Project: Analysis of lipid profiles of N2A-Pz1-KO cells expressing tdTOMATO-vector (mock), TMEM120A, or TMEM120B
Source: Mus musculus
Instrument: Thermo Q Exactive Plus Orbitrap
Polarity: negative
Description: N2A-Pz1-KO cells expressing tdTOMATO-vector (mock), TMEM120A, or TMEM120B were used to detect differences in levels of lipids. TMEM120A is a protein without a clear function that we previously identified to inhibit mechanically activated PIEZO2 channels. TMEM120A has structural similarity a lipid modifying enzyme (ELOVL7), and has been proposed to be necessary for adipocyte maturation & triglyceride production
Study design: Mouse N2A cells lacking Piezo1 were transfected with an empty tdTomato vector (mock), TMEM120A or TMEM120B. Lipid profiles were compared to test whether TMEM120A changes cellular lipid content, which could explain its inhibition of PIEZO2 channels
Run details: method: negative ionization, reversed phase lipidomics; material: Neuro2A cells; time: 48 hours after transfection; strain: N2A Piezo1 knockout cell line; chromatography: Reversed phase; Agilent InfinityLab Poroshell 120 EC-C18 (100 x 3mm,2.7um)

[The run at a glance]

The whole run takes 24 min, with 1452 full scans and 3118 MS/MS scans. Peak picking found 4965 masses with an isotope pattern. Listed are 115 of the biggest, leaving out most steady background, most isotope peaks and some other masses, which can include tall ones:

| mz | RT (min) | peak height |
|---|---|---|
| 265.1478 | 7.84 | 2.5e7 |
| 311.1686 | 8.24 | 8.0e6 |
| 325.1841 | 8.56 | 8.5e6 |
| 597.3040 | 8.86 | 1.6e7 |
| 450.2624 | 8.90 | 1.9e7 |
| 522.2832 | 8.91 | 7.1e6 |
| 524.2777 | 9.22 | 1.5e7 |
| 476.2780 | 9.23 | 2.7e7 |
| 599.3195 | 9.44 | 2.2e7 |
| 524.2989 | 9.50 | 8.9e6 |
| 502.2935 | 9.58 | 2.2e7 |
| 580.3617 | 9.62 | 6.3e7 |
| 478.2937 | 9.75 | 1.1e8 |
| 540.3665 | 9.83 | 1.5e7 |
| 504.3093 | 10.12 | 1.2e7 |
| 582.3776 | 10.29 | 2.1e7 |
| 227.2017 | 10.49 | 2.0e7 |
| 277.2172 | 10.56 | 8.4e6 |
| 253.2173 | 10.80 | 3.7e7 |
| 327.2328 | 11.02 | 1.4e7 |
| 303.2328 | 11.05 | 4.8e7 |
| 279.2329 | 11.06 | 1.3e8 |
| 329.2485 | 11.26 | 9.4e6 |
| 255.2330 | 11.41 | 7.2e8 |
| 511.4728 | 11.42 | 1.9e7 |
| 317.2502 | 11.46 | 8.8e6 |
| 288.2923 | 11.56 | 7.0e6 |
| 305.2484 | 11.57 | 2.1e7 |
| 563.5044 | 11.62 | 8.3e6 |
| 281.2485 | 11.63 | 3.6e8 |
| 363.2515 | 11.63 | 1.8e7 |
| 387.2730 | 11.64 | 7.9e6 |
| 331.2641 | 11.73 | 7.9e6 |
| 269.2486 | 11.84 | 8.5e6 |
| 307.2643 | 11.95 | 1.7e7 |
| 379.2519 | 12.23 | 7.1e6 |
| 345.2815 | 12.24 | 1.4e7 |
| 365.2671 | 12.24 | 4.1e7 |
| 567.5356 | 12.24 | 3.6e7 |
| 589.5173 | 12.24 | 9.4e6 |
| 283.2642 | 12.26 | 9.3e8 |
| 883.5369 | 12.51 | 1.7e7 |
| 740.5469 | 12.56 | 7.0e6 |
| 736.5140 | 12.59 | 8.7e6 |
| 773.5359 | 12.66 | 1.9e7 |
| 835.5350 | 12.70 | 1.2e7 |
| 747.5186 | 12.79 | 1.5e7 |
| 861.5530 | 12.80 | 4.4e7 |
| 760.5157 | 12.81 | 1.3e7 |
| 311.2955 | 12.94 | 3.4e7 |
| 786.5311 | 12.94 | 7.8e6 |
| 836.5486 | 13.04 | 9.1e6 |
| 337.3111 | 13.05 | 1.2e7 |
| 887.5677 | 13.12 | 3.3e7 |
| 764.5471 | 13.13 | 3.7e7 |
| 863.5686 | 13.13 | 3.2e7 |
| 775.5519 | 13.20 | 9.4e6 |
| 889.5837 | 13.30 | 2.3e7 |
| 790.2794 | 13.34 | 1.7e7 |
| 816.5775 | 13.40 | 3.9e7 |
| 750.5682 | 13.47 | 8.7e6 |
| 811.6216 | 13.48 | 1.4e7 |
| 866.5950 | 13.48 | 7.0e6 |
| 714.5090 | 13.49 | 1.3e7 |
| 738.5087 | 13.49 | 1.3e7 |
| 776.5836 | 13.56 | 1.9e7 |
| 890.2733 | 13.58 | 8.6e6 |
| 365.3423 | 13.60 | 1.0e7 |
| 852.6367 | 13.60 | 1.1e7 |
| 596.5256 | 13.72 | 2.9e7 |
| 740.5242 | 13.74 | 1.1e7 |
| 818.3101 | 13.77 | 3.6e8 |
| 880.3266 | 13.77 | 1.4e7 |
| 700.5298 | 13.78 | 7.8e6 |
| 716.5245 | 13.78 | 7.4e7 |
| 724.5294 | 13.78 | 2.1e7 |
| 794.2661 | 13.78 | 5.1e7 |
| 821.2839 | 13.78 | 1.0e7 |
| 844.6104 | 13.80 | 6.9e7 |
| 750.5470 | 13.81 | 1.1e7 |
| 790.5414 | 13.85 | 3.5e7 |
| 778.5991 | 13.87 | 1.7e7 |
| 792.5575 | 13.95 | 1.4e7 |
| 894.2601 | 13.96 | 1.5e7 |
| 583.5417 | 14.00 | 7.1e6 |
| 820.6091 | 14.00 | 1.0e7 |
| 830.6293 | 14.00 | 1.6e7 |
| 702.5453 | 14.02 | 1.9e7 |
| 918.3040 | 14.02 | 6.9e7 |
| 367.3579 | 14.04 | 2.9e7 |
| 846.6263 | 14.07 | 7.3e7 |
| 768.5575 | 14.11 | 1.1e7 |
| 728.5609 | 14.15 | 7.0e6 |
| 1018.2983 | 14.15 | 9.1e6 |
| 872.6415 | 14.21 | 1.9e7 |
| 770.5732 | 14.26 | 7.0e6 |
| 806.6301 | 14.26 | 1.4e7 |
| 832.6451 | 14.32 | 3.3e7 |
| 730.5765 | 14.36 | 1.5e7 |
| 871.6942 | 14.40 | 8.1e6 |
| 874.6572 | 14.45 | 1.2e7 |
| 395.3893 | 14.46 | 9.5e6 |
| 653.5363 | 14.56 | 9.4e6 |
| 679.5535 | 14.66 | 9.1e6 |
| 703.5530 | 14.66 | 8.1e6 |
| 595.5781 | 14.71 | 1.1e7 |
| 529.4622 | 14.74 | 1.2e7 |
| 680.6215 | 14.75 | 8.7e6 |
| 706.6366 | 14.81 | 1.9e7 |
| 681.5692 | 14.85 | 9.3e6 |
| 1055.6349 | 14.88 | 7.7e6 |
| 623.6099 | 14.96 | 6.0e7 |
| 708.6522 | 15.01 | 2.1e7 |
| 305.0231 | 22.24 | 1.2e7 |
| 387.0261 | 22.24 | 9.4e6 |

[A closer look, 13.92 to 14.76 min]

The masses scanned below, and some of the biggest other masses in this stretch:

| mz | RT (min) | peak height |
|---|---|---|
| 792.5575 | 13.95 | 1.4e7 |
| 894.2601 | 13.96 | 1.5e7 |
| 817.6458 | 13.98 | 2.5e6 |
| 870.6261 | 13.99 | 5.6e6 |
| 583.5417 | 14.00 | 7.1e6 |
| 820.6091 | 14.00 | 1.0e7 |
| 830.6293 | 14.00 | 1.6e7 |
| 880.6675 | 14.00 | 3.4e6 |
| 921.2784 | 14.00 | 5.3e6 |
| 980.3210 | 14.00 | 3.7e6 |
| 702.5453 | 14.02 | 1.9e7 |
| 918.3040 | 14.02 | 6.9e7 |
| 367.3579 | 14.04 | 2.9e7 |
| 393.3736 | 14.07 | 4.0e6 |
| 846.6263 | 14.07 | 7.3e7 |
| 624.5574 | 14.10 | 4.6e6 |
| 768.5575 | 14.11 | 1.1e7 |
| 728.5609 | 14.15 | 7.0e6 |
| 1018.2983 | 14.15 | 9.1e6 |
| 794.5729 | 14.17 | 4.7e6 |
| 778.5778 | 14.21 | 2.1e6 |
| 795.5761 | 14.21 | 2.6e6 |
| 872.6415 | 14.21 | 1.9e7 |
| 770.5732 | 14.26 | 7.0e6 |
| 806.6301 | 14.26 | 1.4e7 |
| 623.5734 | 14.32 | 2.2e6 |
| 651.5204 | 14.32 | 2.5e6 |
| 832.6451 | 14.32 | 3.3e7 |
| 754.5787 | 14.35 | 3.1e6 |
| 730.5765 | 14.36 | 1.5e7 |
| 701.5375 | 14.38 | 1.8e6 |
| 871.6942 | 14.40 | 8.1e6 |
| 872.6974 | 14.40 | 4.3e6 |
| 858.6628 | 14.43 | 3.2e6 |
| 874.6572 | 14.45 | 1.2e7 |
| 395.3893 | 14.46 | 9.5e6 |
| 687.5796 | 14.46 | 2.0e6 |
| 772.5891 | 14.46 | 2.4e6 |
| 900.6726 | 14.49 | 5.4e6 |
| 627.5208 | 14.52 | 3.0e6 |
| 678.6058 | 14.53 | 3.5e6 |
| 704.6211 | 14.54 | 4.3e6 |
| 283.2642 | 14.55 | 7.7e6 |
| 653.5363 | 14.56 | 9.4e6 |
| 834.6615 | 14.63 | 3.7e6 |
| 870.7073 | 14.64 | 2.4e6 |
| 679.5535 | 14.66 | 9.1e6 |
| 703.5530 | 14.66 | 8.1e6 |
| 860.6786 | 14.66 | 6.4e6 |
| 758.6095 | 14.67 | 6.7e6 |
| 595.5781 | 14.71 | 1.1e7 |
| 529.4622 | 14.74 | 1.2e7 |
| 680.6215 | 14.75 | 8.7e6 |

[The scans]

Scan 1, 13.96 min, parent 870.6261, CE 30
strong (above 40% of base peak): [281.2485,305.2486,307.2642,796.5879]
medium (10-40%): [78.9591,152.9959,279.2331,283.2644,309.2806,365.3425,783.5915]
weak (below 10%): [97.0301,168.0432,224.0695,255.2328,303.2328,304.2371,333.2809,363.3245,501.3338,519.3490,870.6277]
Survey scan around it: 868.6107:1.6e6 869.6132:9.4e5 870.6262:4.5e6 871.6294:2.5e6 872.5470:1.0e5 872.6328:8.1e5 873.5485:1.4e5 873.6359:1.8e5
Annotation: Likely formula C46H86NO8P ([M+CH3COO]-, ion C48H89NO10P-).
Assigned peaks: m/z 78.9591 O3P-; m/z 97.0301 C5H5O2-; m/z 152.9959 C3H6O5P-; m/z 168.0432 C4H11NO4P-; m/z 224.0695 C7H15NO5P-; m/z 255.2328 C16H31O2-; m/z 279.2331 C18H31O2-; m/z 281.2485 C18H33O2-; m/z 283.2644 C18H35O2-; m/z 303.2328 C20H31O2-; m/z 305.2486 C20H33O2-; m/z 307.2642 C20H35O2-; m/z 309.2806 C20H37O2-; m/z 333.2809 C22H37O2-; m/z 365.3425 C24H45O2-; m/z 501.3338 C27H50O6P-; m/z 783.5915 C45H84O8P- (C3H5NO2 lost); m/z 796.5879 C45H83NO8P- (C3H6O2 lost); m/z 870.6277 C48H89NO10P- (precursor)

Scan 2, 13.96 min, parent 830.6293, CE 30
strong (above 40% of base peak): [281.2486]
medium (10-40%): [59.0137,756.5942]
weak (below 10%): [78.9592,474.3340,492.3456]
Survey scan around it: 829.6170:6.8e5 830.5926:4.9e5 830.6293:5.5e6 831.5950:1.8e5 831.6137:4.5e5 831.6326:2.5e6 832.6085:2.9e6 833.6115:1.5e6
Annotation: Likely formula C44H86NO7P ([M+CH3COO]-, ion C46H89NO9P-).
Assigned peaks: m/z 59.0137 C2H3O2-; m/z 281.2486 C18H33O2-; m/z 492.3456 C25H51NO6P-

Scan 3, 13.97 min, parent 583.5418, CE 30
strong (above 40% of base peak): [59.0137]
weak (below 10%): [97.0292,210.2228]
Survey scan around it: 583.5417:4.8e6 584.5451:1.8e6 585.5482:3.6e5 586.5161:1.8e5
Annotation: Precursor ion composition C35H71N2O4-; no structure assigned.
Assigned peaks: m/z 59.0137 C2H3O2-; m/z 97.0292 C5H5O2-; m/z 210.2228 C14H28N-

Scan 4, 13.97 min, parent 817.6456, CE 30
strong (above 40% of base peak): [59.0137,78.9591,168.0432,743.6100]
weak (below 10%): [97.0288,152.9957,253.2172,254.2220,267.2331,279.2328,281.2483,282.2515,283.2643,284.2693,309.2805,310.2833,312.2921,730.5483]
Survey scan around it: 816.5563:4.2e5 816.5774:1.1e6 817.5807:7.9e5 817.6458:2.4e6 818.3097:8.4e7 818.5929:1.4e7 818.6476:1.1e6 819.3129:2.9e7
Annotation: Fragments with one fitting formula: 59.0137 C2H3O2-. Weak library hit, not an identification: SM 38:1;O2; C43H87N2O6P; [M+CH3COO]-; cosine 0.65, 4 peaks.

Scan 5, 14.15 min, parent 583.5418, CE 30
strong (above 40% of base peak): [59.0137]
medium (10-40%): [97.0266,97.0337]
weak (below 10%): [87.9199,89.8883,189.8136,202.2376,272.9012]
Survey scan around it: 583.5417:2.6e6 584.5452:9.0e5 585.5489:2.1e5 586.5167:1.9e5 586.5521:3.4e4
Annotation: Fragments with one fitting formula: 59.0137 C2H3O2-. Candidate ion formulas, none certain: C35H71N2O4-, score 0.22.

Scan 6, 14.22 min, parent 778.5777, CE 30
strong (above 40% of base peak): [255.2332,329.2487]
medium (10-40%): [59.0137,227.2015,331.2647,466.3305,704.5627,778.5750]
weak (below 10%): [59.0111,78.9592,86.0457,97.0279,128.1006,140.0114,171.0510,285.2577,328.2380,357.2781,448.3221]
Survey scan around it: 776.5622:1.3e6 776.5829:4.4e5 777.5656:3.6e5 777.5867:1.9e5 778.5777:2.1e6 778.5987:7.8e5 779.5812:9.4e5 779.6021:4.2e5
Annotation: A weak lead: PE O-40:5, C45H82NO7P, [M-H]-.
Assigned peaks: m/z 59.0137 C2H3O2-; m/z 78.9592 O3P-; m/z 227.2015 C14H27O2-; m/z 255.2332 C16H31O2-; m/z 285.2577 C21H33-; m/z 329.2487 C22H33O2-; m/z 331.2647 C22H35O2-; m/z 357.2781 C24H37O2-; m/z 448.3221 C23H47NO5P-; m/z 466.3305 C23H49NO6P-; m/z 778.5750 C45H81NO7P- (precursor)

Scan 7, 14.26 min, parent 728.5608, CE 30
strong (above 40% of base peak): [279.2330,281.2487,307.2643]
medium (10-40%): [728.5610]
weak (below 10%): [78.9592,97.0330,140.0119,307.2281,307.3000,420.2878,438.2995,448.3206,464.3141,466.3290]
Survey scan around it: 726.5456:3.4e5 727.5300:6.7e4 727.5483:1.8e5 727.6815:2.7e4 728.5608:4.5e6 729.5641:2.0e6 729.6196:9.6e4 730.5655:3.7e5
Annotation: Likely formula C41H80NO7P ([M-H]-, ion C41H79NO7P-).
Assigned peaks: m/z 279.2330 C18H31O2-; m/z 281.2487 C18H33O2-; m/z 307.2643 C20H35O2-; m/z 438.2995 C21H45NO6P-; m/z 728.5610 C41H79NO7P- (precursor)

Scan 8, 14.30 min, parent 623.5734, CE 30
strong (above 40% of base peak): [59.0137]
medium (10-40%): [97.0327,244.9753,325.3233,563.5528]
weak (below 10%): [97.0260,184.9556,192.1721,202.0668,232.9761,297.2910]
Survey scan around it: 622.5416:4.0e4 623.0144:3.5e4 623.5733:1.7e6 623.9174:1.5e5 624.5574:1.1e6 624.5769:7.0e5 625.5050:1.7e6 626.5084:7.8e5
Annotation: Likely formula C36H72N2O2 ([M+CH3COO]-, ion C38H75N2O4-).
Chance of each structure for C36H72N2O2 [M+CH3COO]-: 0.46 N-[2-(hexadecanoylamino)ethyl]octadecanamide, CCCCCCCCCCCCCCCCCC(=O)NCCNC(=O)CCCCCCCCCCCCCCC; 0.54 not listed
Assigned peaks: m/z 59.0137 C2H3O2-; m/z 297.2910 C18H37N2O-; m/z 325.3233 C20H41N2O-; m/z 563.5528 C36H71N2O2- (C2H4O2 lost)

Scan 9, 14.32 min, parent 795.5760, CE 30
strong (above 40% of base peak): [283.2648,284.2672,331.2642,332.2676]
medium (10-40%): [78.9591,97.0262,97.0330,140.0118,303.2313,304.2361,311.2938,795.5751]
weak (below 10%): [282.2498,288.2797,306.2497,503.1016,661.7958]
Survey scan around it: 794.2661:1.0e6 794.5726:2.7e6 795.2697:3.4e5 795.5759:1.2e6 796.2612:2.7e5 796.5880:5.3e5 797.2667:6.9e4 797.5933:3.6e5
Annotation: Ion formula C45H81NO8P-; adduct and structure open. What was isolated is the M+1 isotope of that ion.

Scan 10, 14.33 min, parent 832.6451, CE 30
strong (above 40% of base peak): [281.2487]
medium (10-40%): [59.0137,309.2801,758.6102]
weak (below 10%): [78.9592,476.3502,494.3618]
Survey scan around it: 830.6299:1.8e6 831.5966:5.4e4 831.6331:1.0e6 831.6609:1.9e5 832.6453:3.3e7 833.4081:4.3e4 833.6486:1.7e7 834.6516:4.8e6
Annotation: A weak lead: PC O-36:1, C44H88NO7P, [M+CH3COO]-.
Assigned peaks: m/z 59.0137 C2H3O2-; m/z 281.2487 C18H33O2-; m/z 309.2801 C20H37O2-; m/z 494.3618 C25H53NO6P-

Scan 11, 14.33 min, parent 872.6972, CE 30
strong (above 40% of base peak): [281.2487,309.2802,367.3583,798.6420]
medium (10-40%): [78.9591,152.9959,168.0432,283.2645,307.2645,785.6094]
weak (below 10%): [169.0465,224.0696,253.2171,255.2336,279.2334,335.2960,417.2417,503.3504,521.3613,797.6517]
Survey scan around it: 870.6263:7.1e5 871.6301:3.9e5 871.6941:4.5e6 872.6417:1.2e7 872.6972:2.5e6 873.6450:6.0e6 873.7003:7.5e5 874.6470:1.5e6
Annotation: Likely formula C47H93N2O6P ([M+CH3COO]-, ion C49H96N2O8P-). What was isolated is the M+1 isotope of that ion. The spectrum may be mixed.

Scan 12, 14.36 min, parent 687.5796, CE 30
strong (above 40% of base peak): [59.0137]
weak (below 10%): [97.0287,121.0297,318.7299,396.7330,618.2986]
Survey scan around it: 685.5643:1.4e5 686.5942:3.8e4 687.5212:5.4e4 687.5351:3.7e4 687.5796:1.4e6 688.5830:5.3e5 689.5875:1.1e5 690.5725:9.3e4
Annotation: Candidate ion formulas, none certain: C40H79O8-, score 0.69. Under C40H79O8-: peaks explained: 121.0297 C7H5O2-, 59.0137 C2H3O2-.

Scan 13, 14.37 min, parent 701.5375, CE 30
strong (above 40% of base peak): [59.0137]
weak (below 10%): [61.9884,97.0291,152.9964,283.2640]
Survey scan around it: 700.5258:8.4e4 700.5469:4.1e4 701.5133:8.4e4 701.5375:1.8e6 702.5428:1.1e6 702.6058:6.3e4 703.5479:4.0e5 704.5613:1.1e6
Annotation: Tentative composition C43H73O7-. This scan alone may not settle the call.
Assigned peaks: m/z 59.0137 C2H3O2-; m/z 283.2640 C18H35O2-

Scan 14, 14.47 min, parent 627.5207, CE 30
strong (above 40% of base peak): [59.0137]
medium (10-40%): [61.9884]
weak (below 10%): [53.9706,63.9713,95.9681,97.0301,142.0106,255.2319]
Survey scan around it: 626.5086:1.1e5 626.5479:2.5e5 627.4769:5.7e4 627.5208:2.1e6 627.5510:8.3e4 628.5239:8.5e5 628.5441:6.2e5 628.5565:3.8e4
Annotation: Tentative composition C37H71O7-.
Assigned peaks: m/z 59.0137 C2H3O2-; m/z 97.0301 C5H5O2-

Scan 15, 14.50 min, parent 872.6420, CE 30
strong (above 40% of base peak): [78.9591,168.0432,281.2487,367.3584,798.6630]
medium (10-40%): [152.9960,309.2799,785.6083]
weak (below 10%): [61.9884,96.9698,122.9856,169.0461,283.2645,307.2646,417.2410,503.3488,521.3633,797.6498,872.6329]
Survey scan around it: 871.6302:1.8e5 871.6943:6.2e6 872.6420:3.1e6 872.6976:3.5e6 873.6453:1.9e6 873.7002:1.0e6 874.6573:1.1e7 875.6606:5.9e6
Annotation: Ion formula C48H91NO10P-; adduct and structure open. The spectrum may be mixed.
Assigned peaks: m/z 78.9591 O3P-; m/z 152.9960 C3H6O5P-; m/z 168.0432 C4H11NO4P-; m/z 281.2487 C18H33O2-; m/z 307.2646 C20H35O2-; m/z 309.2799 C20H37O2-; m/z 367.3584 C24H47O2-; m/z 503.3488 C27H52O6P-; m/z 521.3633 C27H54O7P-; m/z 785.6083 C45H86O8P- (C3H5NO2 lost); m/z 872.6329 C48H91NO10P- (precursor)

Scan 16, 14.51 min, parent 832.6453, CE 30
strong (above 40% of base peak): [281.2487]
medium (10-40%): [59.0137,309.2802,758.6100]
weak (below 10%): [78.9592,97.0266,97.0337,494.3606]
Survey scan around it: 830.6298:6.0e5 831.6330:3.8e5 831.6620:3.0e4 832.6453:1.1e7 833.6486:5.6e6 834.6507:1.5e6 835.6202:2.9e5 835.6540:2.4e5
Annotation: A weak lead: PC O-36:1, C44H88NO7P, [M+CH3COO]-.
Assigned peaks: m/z 59.0137 C2H3O2-; m/z 281.2487 C18H33O2-; m/z 309.2802 C20H37O2-

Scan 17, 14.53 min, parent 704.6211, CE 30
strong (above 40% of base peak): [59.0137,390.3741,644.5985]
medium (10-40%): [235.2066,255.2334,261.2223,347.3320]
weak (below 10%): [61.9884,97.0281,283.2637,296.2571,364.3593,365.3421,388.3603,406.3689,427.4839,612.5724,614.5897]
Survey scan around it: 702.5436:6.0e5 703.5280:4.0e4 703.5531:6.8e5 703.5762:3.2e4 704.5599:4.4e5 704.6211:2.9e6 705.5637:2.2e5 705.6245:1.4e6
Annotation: A weak lead: Cer 42:3;O2, C42H79NO3, [M+CH3COO]-.
Assigned peaks: m/z 59.0137 C2H3O2-; m/z 235.2066 C16H27O-; m/z 255.2334 C16H31O2-; m/z 261.2223 C18H29O-; m/z 283.2637 C18H35O2-; m/z 347.3320 C24H43O-; m/z 364.3593 C24H46NO-; m/z 365.3421 C24H45O2-; m/z 388.3603 C26H46NO-; m/z 390.3741 C26H48NO-; m/z 406.3689 C26H48NO2-; m/z 614.5897 C41H76NO2- (C3H6O3 lost); m/z 644.5985 C42H78NO3- (C2H4O2 lost)

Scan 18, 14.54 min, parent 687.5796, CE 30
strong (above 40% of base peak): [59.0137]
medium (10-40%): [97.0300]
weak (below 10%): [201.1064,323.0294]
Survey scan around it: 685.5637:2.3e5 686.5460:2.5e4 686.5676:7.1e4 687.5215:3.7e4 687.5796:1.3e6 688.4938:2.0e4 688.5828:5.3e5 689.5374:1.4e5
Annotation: Fragments with one fitting formula: 97.0300 C5H5O2-, 59.0137 C2H3O2-.

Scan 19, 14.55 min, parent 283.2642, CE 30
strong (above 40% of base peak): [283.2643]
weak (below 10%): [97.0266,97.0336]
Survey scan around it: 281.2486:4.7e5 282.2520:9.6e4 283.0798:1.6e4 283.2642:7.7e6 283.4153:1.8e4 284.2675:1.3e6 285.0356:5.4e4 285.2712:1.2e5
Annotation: Tentative composition C18H35O2-. Possibly formed in the source.

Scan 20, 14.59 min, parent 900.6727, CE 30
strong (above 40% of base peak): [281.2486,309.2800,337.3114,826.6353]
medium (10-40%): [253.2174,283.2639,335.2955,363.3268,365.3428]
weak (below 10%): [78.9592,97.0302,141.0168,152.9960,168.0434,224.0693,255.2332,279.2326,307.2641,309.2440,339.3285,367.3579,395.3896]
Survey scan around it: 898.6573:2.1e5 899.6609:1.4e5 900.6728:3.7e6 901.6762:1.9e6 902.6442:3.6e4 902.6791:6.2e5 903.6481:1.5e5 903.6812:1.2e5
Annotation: Lipid: PC 40:2 (C48H92NO8P, [M+CH3COO]-). Sum composition; the individual chains are not resolved.
Assigned peaks: m/z 78.9592 O3P-; m/z 97.0302 C5H5O2-; m/z 168.0434 C4H11NO4P-; m/z 224.0693 C7H15NO5P-; m/z 253.2174 C16H29O2-; m/z 255.2332 C16H31O2-; m/z 279.2326 C18H31O2-; m/z 281.2486 C18H33O2-; m/z 283.2639 C18H35O2-; m/z 307.2641 C20H35O2-; m/z 309.2800 C20H37O2-; m/z 335.2955 C22H39O2-; m/z 337.3114 C22H41O2-; m/z 363.3268 C24H43O2-; m/z 365.3428 C24H45O2-; m/z 395.3896 C26H51O2-; m/z 826.6353 C47H89NO8P- (C3H6O2 lost)

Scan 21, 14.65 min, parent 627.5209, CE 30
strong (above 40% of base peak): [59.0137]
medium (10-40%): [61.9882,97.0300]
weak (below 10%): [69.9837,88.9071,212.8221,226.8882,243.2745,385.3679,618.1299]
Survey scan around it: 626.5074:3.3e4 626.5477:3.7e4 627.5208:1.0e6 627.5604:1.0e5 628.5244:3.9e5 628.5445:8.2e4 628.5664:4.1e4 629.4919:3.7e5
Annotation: Fragments with one fitting formula: 97.0300 C5H5O2-, 59.0137 C2H3O2-.

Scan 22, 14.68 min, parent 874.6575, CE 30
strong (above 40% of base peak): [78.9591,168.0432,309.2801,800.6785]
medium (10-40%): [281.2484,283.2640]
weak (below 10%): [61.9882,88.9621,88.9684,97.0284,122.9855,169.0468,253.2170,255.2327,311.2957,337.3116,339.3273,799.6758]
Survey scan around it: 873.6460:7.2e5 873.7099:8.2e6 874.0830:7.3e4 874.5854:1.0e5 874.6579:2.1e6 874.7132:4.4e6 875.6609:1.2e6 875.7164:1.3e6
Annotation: Tentative composition C48H93NO10P-. The spectrum may be mixed.
Assigned peaks: m/z 78.9591 O3P-; m/z 168.0432 C4H11NO4P-; m/z 253.2170 C16H29O2-; m/z 255.2327 C16H31O2-; m/z 281.2484 C18H33O2-; m/z 283.2640 C18H35O2-; m/z 309.2801 C20H37O2-; m/z 311.2957 C20H39O2-; m/z 337.3116 C22H41O2-

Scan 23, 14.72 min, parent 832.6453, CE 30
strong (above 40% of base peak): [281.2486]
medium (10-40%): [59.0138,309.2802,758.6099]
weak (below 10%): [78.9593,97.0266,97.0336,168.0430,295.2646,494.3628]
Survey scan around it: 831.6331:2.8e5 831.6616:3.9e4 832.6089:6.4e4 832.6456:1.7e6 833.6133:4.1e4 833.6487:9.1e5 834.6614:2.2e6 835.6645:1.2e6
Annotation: A weak lead: PC O-36:1, C44H88NO7P, [M+CH3COO]-.
Assigned peaks: m/z 59.0138 C2H3O2-; m/z 281.2486 C18H33O2-; m/z 309.2802 C20H37O2-; m/z 494.3628 C25H53NO6P-

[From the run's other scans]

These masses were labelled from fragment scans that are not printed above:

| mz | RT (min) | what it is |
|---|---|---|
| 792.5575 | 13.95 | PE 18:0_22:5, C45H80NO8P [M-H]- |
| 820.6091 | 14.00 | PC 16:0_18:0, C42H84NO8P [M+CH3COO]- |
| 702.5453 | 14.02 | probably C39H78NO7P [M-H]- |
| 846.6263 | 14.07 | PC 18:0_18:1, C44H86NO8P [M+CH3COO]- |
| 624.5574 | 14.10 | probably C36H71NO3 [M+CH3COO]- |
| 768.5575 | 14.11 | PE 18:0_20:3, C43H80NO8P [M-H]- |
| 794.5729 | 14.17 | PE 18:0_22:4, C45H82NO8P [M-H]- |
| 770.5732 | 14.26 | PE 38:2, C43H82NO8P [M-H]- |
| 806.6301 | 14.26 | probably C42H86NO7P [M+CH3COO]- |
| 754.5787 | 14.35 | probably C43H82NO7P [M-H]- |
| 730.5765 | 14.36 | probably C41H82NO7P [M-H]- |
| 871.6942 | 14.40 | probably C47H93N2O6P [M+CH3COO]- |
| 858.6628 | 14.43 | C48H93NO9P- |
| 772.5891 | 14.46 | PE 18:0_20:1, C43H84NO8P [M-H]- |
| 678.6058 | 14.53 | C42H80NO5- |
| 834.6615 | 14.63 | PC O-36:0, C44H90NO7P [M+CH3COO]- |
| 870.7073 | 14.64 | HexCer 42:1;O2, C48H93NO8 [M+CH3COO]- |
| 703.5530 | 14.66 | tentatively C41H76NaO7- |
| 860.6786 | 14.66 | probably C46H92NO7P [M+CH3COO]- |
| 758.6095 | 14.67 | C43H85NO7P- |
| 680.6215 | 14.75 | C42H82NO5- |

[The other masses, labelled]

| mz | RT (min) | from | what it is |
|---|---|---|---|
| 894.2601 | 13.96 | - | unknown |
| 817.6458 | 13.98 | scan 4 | unknown |
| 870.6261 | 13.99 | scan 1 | probably C46H86NO8P [M+CH3COO]- |
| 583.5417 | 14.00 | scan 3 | C35H71N2O4- |
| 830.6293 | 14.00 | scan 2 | probably C44H86NO7P [M+CH3COO]- |
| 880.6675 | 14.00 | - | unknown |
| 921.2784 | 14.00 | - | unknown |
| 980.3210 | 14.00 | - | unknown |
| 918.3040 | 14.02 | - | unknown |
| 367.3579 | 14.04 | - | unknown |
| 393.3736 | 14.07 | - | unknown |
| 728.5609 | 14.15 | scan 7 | probably C41H80NO7P [M-H]- |
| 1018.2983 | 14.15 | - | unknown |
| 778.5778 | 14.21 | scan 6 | tentatively PE O-40:5, C45H82NO7P [M-H]- |
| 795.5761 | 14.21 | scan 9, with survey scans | probably an isotope peak of 794.5729 |
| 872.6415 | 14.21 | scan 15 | C48H91NO10P- (the spectrum may be mixed) |
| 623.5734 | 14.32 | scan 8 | probably C36H72N2O2 [M+CH3COO]- |
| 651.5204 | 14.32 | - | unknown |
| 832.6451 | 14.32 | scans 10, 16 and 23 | tentatively PC O-36:1, C44H88NO7P [M+CH3COO]- |
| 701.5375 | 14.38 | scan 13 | tentatively C43H73O7- |
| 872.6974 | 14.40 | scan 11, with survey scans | probably an isotope peak of 871.6942 |
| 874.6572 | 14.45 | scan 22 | tentatively C48H93NO10P- (the spectrum may be mixed) |
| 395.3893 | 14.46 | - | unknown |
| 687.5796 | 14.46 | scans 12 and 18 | unknown |
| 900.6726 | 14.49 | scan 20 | PC 40:2, C48H92NO8P [M+CH3COO]- |
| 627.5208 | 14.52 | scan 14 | tentatively C37H71O7- |
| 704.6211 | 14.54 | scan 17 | tentatively Cer 42:3;O2, C42H79NO3 [M+CH3COO]- |
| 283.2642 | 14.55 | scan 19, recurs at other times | tentatively C18H35O2- (perhaps background, or a peak's tail) |
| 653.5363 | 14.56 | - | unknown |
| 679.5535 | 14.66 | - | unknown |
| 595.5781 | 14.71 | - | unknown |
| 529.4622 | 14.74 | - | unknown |